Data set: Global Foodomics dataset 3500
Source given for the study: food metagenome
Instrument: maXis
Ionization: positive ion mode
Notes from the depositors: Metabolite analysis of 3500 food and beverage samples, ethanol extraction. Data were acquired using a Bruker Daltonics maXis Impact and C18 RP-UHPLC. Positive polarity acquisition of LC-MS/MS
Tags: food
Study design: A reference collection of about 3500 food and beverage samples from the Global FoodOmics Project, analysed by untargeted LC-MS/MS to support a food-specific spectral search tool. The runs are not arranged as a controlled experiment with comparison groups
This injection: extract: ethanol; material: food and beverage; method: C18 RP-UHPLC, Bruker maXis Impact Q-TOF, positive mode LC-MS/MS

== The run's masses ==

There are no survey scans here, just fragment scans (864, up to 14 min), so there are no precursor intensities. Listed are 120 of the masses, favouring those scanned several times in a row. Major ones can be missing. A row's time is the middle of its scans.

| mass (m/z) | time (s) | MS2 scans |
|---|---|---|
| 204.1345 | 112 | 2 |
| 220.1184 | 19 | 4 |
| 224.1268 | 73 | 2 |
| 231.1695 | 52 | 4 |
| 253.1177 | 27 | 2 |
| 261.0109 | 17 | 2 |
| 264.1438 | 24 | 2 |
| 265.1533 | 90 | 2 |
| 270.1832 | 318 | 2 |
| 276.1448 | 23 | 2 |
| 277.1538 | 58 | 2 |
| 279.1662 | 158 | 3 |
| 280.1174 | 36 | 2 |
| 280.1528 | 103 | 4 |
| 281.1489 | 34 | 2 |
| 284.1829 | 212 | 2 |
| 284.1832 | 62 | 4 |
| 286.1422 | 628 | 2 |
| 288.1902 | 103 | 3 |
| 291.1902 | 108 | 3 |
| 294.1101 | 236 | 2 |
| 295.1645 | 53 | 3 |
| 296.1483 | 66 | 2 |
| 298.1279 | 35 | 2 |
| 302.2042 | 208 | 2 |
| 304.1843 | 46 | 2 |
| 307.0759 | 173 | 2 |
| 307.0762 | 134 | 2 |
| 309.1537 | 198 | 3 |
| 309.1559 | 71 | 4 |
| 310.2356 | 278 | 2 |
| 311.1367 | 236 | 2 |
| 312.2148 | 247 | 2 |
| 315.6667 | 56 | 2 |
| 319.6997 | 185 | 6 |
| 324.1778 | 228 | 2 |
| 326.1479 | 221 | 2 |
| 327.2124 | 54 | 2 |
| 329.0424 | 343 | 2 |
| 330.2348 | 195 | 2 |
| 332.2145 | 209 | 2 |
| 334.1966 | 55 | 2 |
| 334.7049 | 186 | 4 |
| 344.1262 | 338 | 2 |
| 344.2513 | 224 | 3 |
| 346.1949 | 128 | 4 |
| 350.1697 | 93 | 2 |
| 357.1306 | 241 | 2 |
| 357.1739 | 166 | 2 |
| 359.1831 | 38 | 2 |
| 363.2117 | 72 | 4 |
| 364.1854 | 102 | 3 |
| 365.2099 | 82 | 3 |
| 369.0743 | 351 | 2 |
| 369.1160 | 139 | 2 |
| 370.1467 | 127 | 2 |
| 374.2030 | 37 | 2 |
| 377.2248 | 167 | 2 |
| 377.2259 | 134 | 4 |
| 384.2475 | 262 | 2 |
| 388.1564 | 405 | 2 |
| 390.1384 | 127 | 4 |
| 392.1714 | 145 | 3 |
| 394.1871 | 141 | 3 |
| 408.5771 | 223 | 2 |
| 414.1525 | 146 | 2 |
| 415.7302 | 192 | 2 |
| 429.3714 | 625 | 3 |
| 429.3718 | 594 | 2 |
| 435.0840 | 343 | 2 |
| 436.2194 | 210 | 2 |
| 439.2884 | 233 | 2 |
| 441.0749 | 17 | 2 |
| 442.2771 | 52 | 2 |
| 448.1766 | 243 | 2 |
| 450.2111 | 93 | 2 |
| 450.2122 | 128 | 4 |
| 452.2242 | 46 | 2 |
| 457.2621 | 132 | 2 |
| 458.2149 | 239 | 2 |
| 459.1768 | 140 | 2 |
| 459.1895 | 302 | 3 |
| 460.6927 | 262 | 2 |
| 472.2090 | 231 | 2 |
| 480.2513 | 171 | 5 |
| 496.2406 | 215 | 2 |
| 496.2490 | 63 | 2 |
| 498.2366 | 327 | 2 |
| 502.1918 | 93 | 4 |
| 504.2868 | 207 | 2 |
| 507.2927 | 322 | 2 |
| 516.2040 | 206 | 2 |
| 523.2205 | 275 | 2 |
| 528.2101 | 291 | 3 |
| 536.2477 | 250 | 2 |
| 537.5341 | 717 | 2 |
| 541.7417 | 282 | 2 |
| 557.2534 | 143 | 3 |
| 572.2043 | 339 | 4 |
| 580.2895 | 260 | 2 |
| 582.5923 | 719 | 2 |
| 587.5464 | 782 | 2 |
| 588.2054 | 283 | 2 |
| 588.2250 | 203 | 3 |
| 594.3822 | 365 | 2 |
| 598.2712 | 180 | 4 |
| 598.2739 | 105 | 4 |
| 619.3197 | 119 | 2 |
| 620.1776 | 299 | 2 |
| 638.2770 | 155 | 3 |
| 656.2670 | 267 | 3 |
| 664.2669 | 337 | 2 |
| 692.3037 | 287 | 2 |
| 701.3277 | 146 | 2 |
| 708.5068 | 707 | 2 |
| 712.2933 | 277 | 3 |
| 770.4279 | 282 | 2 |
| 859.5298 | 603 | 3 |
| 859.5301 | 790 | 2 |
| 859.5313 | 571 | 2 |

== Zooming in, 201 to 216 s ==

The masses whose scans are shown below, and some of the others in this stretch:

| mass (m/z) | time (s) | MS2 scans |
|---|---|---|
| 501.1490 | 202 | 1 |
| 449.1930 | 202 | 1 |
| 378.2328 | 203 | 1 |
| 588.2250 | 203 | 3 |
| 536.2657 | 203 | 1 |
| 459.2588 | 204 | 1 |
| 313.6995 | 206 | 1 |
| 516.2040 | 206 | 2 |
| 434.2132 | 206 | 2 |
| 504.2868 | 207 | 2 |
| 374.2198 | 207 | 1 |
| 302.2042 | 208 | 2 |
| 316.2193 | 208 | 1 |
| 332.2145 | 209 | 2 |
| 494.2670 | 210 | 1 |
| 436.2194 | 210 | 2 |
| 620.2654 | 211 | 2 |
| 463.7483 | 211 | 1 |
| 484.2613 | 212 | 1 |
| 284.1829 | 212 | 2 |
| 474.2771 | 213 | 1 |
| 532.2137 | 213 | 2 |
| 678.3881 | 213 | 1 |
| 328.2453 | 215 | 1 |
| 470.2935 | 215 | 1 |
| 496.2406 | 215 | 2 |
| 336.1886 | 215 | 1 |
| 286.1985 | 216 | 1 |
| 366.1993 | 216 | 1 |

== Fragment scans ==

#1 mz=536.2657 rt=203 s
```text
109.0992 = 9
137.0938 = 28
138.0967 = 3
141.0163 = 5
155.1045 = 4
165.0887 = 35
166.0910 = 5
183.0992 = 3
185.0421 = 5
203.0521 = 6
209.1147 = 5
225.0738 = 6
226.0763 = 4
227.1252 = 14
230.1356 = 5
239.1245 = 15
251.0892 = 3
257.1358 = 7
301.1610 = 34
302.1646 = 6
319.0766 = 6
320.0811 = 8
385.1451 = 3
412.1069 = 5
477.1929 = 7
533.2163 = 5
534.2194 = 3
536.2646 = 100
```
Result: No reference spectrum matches. No confident formula. Neutral losses: C3H9N to 477.1929.

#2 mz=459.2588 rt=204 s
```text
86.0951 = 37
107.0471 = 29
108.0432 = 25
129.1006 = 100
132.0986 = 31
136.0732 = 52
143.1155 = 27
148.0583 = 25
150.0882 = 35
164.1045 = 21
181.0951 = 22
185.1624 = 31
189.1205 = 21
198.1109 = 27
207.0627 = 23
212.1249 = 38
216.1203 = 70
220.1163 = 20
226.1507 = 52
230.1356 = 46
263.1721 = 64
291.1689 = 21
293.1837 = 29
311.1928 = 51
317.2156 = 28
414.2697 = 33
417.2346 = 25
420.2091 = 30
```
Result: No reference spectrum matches. No confident formula. Low-mass fragments fit 86.0951 C5H12N+.

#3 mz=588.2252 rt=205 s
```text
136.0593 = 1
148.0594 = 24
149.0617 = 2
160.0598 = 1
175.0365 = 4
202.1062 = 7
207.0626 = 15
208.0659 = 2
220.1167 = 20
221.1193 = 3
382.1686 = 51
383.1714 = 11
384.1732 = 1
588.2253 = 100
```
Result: Best ion formula, uncertain: C27H34N5O10+. Confidence 0.54.
Chance of each structure for C27H33N5O10 [M+H]+: COc1cc(C=CC(=O)OCC2OC(OCC(C)=CCNc3ncnc4nc[nH]c34)C(O)C(O)C2O)cc(OC)c1O (in silico): 10%; none of these: 90%

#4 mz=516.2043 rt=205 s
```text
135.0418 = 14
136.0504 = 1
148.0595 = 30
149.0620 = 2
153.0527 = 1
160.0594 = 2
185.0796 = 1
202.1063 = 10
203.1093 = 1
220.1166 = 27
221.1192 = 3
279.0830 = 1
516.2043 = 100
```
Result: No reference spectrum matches. Tentative formulas, best first: C27H34NO7S+, score 0.13.

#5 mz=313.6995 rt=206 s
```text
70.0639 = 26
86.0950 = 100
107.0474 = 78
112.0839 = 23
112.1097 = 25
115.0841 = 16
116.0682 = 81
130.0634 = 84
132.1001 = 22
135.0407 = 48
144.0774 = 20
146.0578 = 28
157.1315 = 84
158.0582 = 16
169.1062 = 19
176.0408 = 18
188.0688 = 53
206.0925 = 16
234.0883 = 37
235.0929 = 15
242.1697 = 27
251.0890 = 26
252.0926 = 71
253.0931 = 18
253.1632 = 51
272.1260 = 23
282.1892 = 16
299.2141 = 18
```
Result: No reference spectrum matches. No confident formula. Low-mass fragments fit 86.0950 C5H12N+, 70.0639 C4H8N+.

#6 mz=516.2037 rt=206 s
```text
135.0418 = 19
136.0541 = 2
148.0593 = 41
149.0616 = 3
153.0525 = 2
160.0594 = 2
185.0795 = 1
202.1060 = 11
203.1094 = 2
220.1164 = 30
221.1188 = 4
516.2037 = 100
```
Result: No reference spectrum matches. Tentative formulas, best first: C27H34NO7S+, score 0.26.

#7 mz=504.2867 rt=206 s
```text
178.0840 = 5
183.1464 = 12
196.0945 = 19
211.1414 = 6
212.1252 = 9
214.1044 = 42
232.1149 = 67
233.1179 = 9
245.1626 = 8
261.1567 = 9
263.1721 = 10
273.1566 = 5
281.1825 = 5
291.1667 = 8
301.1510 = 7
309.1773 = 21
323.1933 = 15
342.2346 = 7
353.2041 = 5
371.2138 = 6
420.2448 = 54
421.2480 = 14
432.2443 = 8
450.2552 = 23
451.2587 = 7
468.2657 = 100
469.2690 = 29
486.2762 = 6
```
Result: Ion C23H42N3O9+, likely [M+H]+ of C23H41N3O9; structure open. A better scan would help confirm this. Confidence 0.72.
Fragment ions: 178.0840 = C10H12NO2+; 196.0945 = C10H14NO3+; 211.1414 = C11H19N2O2+; 212.1252 = C11H18NO3+; 214.1044 = C10H16NO4+; 232.1149 = C10H18NO5+; 245.1626 = C15H21N2O+; 261.1567 = C15H21N2O2+; 263.1721 = C15H23N2O2+; 273.1566 = C16H21N2O2+; 281.1825 = C15H25N2O3+; 309.1773 = C16H25N2O4+; 323.1933 = C17H27N2O4+; 342.2346 = C17H32N3O4+; 353.2041 = C18H29N2O5+; 371.2138 = C18H31N2O6+; 420.2448 = C22H34N3O5+; 432.2443 = C23H34N3O5+; 450.2552 = C23H36N3O6+; 468.2657 = C23H38N3O7+; 486.2762 = C23H40N3O8+

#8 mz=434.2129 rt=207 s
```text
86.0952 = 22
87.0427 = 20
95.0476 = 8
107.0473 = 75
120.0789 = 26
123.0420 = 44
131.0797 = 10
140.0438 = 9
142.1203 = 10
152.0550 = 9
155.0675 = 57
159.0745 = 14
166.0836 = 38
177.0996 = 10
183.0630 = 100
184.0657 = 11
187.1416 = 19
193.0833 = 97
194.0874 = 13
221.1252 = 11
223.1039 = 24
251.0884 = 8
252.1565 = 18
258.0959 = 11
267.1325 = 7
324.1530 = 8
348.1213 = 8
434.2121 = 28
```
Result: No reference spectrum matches. No confident formula. Low-mass fragments fit 140.0438 C5H6N3O2+, 131.0797 C5H11N2O2+, 87.0427 C4H7O2+, 86.0952 C5H12N+.

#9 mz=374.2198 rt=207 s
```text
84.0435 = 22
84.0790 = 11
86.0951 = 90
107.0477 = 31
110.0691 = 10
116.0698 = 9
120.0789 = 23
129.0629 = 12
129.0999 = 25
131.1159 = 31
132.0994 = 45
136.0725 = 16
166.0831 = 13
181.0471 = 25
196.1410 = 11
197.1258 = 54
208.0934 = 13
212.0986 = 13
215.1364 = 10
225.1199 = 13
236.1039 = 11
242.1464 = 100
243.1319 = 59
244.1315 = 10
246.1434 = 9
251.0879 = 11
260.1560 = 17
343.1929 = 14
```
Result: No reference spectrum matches. No confident formula. Low-mass fragments fit 116.0698 C5H10NO2+, 86.0951 C5H12N+, 84.0790 C5H10N+, 84.0435 C4H6NO+.

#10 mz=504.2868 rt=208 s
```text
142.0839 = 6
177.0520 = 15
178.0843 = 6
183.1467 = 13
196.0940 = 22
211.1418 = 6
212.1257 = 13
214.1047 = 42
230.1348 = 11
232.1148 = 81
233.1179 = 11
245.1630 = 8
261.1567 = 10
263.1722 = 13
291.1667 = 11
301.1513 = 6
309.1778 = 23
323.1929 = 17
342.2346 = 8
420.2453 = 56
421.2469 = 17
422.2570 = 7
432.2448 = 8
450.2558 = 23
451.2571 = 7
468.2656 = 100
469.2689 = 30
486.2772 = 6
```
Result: Ion C23H42N3O9+, likely [M+H]+ of C23H41N3O9; structure open. A better scan would help confirm this. Confidence 0.70.
Fragment ions: 178.0843 = C10H12NO2+; 183.1467 = C10H19N2O+; 196.0940 = C10H14NO3+; 211.1418 = C11H19N2O2+; 212.1257 = C11H18NO3+; 214.1047 = C10H16NO4+; 232.1148 = C10H18NO5+; 245.1630 = C15H21N2O+; 261.1567 = C15H21N2O2+; 263.1722 = C15H23N2O2+; 309.1778 = C16H25N2O4+; 323.1929 = C17H27N2O4+; 342.2346 = C17H32N3O4+; 420.2453 = C22H34N3O5+; 432.2448 = C23H34N3O5+; 450.2558 = C23H36N3O6+; 468.2656 = C23H38N3O7+; 486.2772 = C23H40N3O8+

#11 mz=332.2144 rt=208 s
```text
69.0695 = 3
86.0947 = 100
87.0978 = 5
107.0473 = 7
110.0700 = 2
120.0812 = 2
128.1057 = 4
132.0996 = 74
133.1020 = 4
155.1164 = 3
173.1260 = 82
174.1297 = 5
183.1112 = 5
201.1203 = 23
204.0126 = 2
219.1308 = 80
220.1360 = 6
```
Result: Ion C15H30N3O5+, likely [M+H]+ of C15H29N3O5; structure open. A better scan would help confirm this. Confidence 0.81.
Fragment ions: 86.0947 = C5H12N+; 173.1260 = C8H17N2O2+; 183.1112 = C9H15N2O2+; 201.1203 = C9H17N2O3+; 219.1308 = C9H19N2O4+
Chance of each structure for C15H29N3O5 [M+H]+: Ser-Leu-Leu, CC(C)CC(NC(=O)C(CC(C)C)NC(=O)C(N)CO)C(=O)O: 6%; Ser-Leu-Ile, CCC(C)C(NC(=O)C(CC(C)C)NC(=O)C(N)CO)C(=O)O: 4%; Ser-Ile-Ile, CCC(C)C(NC(=O)C(NC(=O)C(N)CO)C(C)CC)C(=O)O: 4%; Ser-Ile-Leu, CCC(C)C(NC(=O)C(N)CO)C(=O)NC(CC(C)C)C(=O)O: 3%; none of these: 83%

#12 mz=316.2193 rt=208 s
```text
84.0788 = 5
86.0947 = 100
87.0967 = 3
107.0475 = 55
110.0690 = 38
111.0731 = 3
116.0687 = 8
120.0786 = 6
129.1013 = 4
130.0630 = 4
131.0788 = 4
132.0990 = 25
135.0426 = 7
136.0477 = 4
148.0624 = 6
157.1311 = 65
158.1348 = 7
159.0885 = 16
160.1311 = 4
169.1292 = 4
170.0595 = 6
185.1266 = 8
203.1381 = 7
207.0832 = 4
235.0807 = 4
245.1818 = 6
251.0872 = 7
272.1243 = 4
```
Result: Best ion formula, uncertain: C15H30N3O4+. A better scan would help confirm this. Confidence 0.71.
Fragment ions: 86.0947 = C5H12N+; 107.0475 = C7H7O+; 116.0687 = C5H10NO2+; 120.0786 = C8H10N+; 129.1013 = C6H13N2O+; 130.0630 = C9H8N+; 135.0426 = C8H7O2+; 160.1311 = C8H18NO2+; 170.0595 = C11H8NO+; 185.1266 = C9H17N2O2+; 203.1381 = C9H19N2O3+

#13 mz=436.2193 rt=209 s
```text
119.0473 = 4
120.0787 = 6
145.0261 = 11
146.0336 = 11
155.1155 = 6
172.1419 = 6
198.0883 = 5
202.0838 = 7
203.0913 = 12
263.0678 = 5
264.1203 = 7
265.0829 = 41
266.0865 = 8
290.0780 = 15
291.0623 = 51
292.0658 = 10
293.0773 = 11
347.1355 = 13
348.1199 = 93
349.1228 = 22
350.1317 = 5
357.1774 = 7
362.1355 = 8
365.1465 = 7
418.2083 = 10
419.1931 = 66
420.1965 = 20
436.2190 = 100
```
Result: Ion C25H30N3O4+, likely [M+H]+ of C25H29N3O4; structure open. Confidence 0.98.
Fragment ions: 119.0473 = C8H7O+; 120.0787 = C8H10N+; 146.0336 = C7H4N3O+; 172.1419 = C8H18N3O+; 202.0838 = C12H12NO2+; 263.0678 = C17H11O3+; 264.1203 = C14H18NO4+; 265.0829 = C17H13O3+; 290.0780 = C18H12NO3+; 291.0623 = C18H11O4+; 347.1355 = C21H19N2O3+; 348.1199 = C21H18NO4+; 357.1774 = C20H25N2O4+; 362.1355 = C22H20NO4+; 365.1465 = C21H21N2O4+; 418.2083 = C25H28N3O3+; 419.1931 = C25H27N2O4+; 436.2190 = precursor
Chance of each structure for C25H29N3O4 [M+H]+: Cadabicine, O=C1C=Cc2ccc(O)c(c2)Oc2ccc(cc2)C=CC(=O)NCCCNCCCCN1: 28%; O=C1C=Cc2ccc(cc2)Oc2cc(ccc2O)C=CC(=O)NCCCNCCCCN1 (in silico): 8%; none of these: 64%

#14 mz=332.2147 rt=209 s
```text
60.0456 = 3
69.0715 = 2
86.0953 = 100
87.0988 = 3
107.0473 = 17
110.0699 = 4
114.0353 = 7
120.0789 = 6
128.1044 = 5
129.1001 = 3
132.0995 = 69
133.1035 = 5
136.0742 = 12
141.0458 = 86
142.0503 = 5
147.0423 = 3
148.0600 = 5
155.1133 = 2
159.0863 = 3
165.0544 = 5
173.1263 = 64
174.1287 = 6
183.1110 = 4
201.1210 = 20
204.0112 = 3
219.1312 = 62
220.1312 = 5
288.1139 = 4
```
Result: Ion C15H30N3O5+, likely [M+H]+ of C15H29N3O5; structure open. A better scan would help confirm this. Confidence 0.80.
Fragment ions: 86.0953 = C5H12N+; 110.0699 = C5H8N3+; 120.0789 = C8H10N+; 136.0742 = C8H10NO+; 148.0600 = C5H10NO4+; 165.0544 = C9H9O3+; 173.1263 = C8H17N2O2+; 183.1110 = C9H15N2O2+; 201.1210 = C9H17N2O3+; 219.1312 = C9H19N2O4+; 220.1312 = C13H18NO2+
Chance of each structure for C15H29N3O5 [M+H]+: Ser-Leu-Leu, CC(C)CC(NC(=O)C(CC(C)C)NC(=O)C(N)CO)C(=O)O: 6%; Ser-Leu-Ile, CCC(C)C(NC(=O)C(CC(C)C)NC(=O)C(N)CO)C(=O)O: 3%; Ser-Ile-Ile, CCC(C)C(NC(=O)C(NC(=O)C(N)CO)C(C)CC)C(=O)O: 3%; Ser-Ile-Leu, CCC(C)C(NC(=O)C(N)CO)C(=O)NC(CC(C)C)C(=O)O: 3%; none of these: 85%

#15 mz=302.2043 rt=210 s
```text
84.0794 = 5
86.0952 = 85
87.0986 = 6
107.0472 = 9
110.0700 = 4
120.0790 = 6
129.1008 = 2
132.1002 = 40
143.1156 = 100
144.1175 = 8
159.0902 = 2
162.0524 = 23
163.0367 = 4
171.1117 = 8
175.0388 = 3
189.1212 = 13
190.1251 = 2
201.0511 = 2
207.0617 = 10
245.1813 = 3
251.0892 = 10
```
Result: Ion C14H28N3O4+, likely [M+H]+ of C14H27N3O4; structure open. Confidence 0.95.
Fragment ions: 84.0794 = C5H10N+; 86.0952 = C5H12N+; 110.0700 = C5H8N3+; 120.0790 = C8H10N+; 132.1002 = C6H14NO2+; 171.1117 = C8H15N2O2+; 189.1212 = C8H17N2O3+
Chance of each structure for C14H27N3O4 [M+H]+: Gly-Ile-Ile, CCC(C)C(NC(=O)C(NC(=O)CN)C(C)CC)C(=O)O: 17%; Gly-Leu-Ile, CCC(C)C(NC(=O)C(CC(C)C)NC(=O)CN)C(=O)O: 5%; Gly-Ile-Leu, CCC(C)C(NC(=O)CN)C(=O)NC(CC(C)C)C(=O)O: 4%; none of these: 74%

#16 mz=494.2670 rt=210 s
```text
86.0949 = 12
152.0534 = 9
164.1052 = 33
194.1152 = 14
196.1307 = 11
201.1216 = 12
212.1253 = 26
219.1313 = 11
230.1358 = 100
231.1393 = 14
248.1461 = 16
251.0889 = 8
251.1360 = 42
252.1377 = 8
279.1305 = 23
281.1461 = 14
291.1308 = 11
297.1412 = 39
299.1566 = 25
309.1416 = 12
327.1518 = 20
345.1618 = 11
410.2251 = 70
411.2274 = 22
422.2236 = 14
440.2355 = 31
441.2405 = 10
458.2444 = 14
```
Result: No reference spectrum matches. Tentative formulas, best first: C21H40N3O10+, score 0.22; C25H40N3O5S+, score 0.17. Neutral losses: 2 H2O to 458.2444, 3 H2O to 440.2355. Low-mass fragments fit 86.0949 C5H12N+.

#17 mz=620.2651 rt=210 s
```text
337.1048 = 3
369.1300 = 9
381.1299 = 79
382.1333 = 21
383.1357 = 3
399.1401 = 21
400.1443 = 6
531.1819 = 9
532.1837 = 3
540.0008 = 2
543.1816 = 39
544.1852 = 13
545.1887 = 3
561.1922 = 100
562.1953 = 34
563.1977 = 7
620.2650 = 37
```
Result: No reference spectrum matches. Tentative formulas, best first: C29H43NNaO12+, score 0.11. Neutral losses: C3H9N to 561.1922.

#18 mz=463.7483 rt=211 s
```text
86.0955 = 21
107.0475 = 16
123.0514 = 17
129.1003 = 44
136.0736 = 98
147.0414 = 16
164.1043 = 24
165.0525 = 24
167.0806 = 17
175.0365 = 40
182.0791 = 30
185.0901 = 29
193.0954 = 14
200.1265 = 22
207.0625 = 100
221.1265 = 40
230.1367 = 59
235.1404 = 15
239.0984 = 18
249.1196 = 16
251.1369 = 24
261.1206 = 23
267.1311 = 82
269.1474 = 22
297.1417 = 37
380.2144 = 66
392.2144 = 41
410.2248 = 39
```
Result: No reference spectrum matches. No confident formula. Low-mass fragments fit 86.0955 C5H12N+.

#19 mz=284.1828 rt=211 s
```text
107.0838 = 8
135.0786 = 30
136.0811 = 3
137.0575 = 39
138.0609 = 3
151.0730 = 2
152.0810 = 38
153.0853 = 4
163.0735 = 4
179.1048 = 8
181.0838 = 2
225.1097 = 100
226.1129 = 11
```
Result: Composition C15H26NO4+; not identified further. Confidence 1.00.
Fragment ions: 107.0838 = C8H11+; 135.0786 = C9H11O+; 137.0575 = C8H9O2+; 179.1048 = C11H15O2+; 225.1097 = C12H17O4+

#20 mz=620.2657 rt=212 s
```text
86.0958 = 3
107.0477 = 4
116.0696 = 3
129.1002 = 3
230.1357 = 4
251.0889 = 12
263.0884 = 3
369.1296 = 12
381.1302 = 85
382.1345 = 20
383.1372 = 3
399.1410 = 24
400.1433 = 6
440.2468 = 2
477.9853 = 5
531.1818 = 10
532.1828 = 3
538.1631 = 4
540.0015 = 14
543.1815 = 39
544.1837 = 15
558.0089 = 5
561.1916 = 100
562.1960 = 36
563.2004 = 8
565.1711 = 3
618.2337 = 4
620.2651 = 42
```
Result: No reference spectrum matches. Tentative formulas, best first: C31H42NO12+, score 0.15; C29H43NNaO12+, score 0.10. Neutral losses: C3H9N to 561.1916.

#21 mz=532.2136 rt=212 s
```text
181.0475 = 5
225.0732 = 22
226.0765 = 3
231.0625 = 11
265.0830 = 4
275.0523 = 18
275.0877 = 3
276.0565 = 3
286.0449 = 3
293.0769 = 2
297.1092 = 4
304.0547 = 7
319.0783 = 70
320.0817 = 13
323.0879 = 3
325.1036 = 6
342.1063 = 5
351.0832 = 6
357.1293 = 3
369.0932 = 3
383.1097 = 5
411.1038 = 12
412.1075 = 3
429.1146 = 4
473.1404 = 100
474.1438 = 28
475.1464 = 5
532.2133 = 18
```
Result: Ion C27H34NO10+, likely [M]+ of C27H34NO10; structure open. Confidence 0.80.
Fragment ions: 181.0475 = C9H9O4+; 225.0732 = C11H13O5+; 231.0625 = C13H11O4+; 275.0523 = C14H11O6+; 319.0783 = C16H15O7+; 325.1036 = C19H17O5+; 383.1097 = C21H19O7+; 473.1404 = C24H25O10+; 532.2133 = precursor
Chance of each structure for C27H34NO10 [M]+: COc1cc(C2c3c(cc(OC)c(O)c3OC)C=C(C(=O)O)C2C(=O)OCC[N+](C)(C)C)cc(OC)c1O (in silico): 12%; none of these: 88%

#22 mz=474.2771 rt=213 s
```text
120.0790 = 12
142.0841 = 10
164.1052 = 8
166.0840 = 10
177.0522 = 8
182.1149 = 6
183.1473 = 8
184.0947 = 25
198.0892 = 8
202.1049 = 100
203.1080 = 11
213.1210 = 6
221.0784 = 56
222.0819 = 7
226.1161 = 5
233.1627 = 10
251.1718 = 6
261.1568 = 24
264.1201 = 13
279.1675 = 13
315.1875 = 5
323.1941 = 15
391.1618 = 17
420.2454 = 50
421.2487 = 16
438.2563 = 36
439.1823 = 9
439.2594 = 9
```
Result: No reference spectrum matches. No confident formula. Neutral losses: 2 H2O to 438.2563, 3 H2O to 420.2454.

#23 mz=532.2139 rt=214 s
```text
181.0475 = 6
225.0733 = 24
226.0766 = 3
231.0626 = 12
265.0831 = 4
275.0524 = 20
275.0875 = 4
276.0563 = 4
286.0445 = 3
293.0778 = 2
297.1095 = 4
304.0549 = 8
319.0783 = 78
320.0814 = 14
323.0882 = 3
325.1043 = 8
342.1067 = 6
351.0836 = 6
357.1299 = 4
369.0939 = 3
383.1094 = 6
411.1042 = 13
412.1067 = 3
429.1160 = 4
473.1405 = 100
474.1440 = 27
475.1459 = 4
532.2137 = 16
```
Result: Ion C27H34NO10+, likely [M]+ of C27H34NO10; structure open. Confidence 0.80.
Fragment ions: 181.0475 = C9H9O4+; 225.0733 = C11H13O5+; 231.0626 = C13H11O4+; 265.0831 = C17H13O3+; 275.0524 = C14H11O6+; 319.0783 = C16H15O7+; 325.1043 = C19H17O5+; 383.1094 = C21H19O7+; 429.1160 = C22H21O9+; 473.1405 = C24H25O10+; 532.2137 = precursor
Chance of each structure for C27H34NO10 [M]+: COc1cc(C2c3c(cc(OC)c(O)c3OC)C=C(C(=O)O)C2C(=O)OCC[N+](C)(C)C)cc(OC)c1O (in silico): 12%; none of these: 88%

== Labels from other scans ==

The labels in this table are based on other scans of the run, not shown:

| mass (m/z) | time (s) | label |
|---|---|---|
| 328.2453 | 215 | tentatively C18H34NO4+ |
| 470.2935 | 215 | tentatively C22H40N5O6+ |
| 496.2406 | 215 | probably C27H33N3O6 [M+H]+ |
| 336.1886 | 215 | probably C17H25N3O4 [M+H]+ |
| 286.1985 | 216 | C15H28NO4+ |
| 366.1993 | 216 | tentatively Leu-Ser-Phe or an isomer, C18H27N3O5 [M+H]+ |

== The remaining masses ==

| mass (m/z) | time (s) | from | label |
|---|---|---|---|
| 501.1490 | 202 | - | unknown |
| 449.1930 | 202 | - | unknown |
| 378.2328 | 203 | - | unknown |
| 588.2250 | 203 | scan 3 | tentatively C27H34N5O10+ |
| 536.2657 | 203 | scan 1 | unknown |
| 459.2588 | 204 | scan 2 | unknown |
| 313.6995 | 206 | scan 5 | unknown |
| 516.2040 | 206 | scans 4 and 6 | unknown |
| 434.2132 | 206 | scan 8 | unknown |
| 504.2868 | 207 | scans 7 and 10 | probably C23H41N3O9 [M+H]+ |
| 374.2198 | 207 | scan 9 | unknown |
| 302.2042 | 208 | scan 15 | probably C14H27N3O4 [M+H]+ |
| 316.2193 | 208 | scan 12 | tentatively C15H30N3O4+ |
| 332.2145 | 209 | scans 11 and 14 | probably C15H29N3O5 [M+H]+ |
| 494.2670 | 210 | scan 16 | unknown |
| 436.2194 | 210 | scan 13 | probably C25H29N3O4 [M+H]+ |
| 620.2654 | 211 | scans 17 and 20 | unknown |
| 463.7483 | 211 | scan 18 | unknown |
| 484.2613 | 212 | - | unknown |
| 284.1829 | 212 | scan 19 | C15H26NO4+ |
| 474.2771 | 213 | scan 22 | unknown |
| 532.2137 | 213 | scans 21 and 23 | probably C27H34NO10 [M]+ |
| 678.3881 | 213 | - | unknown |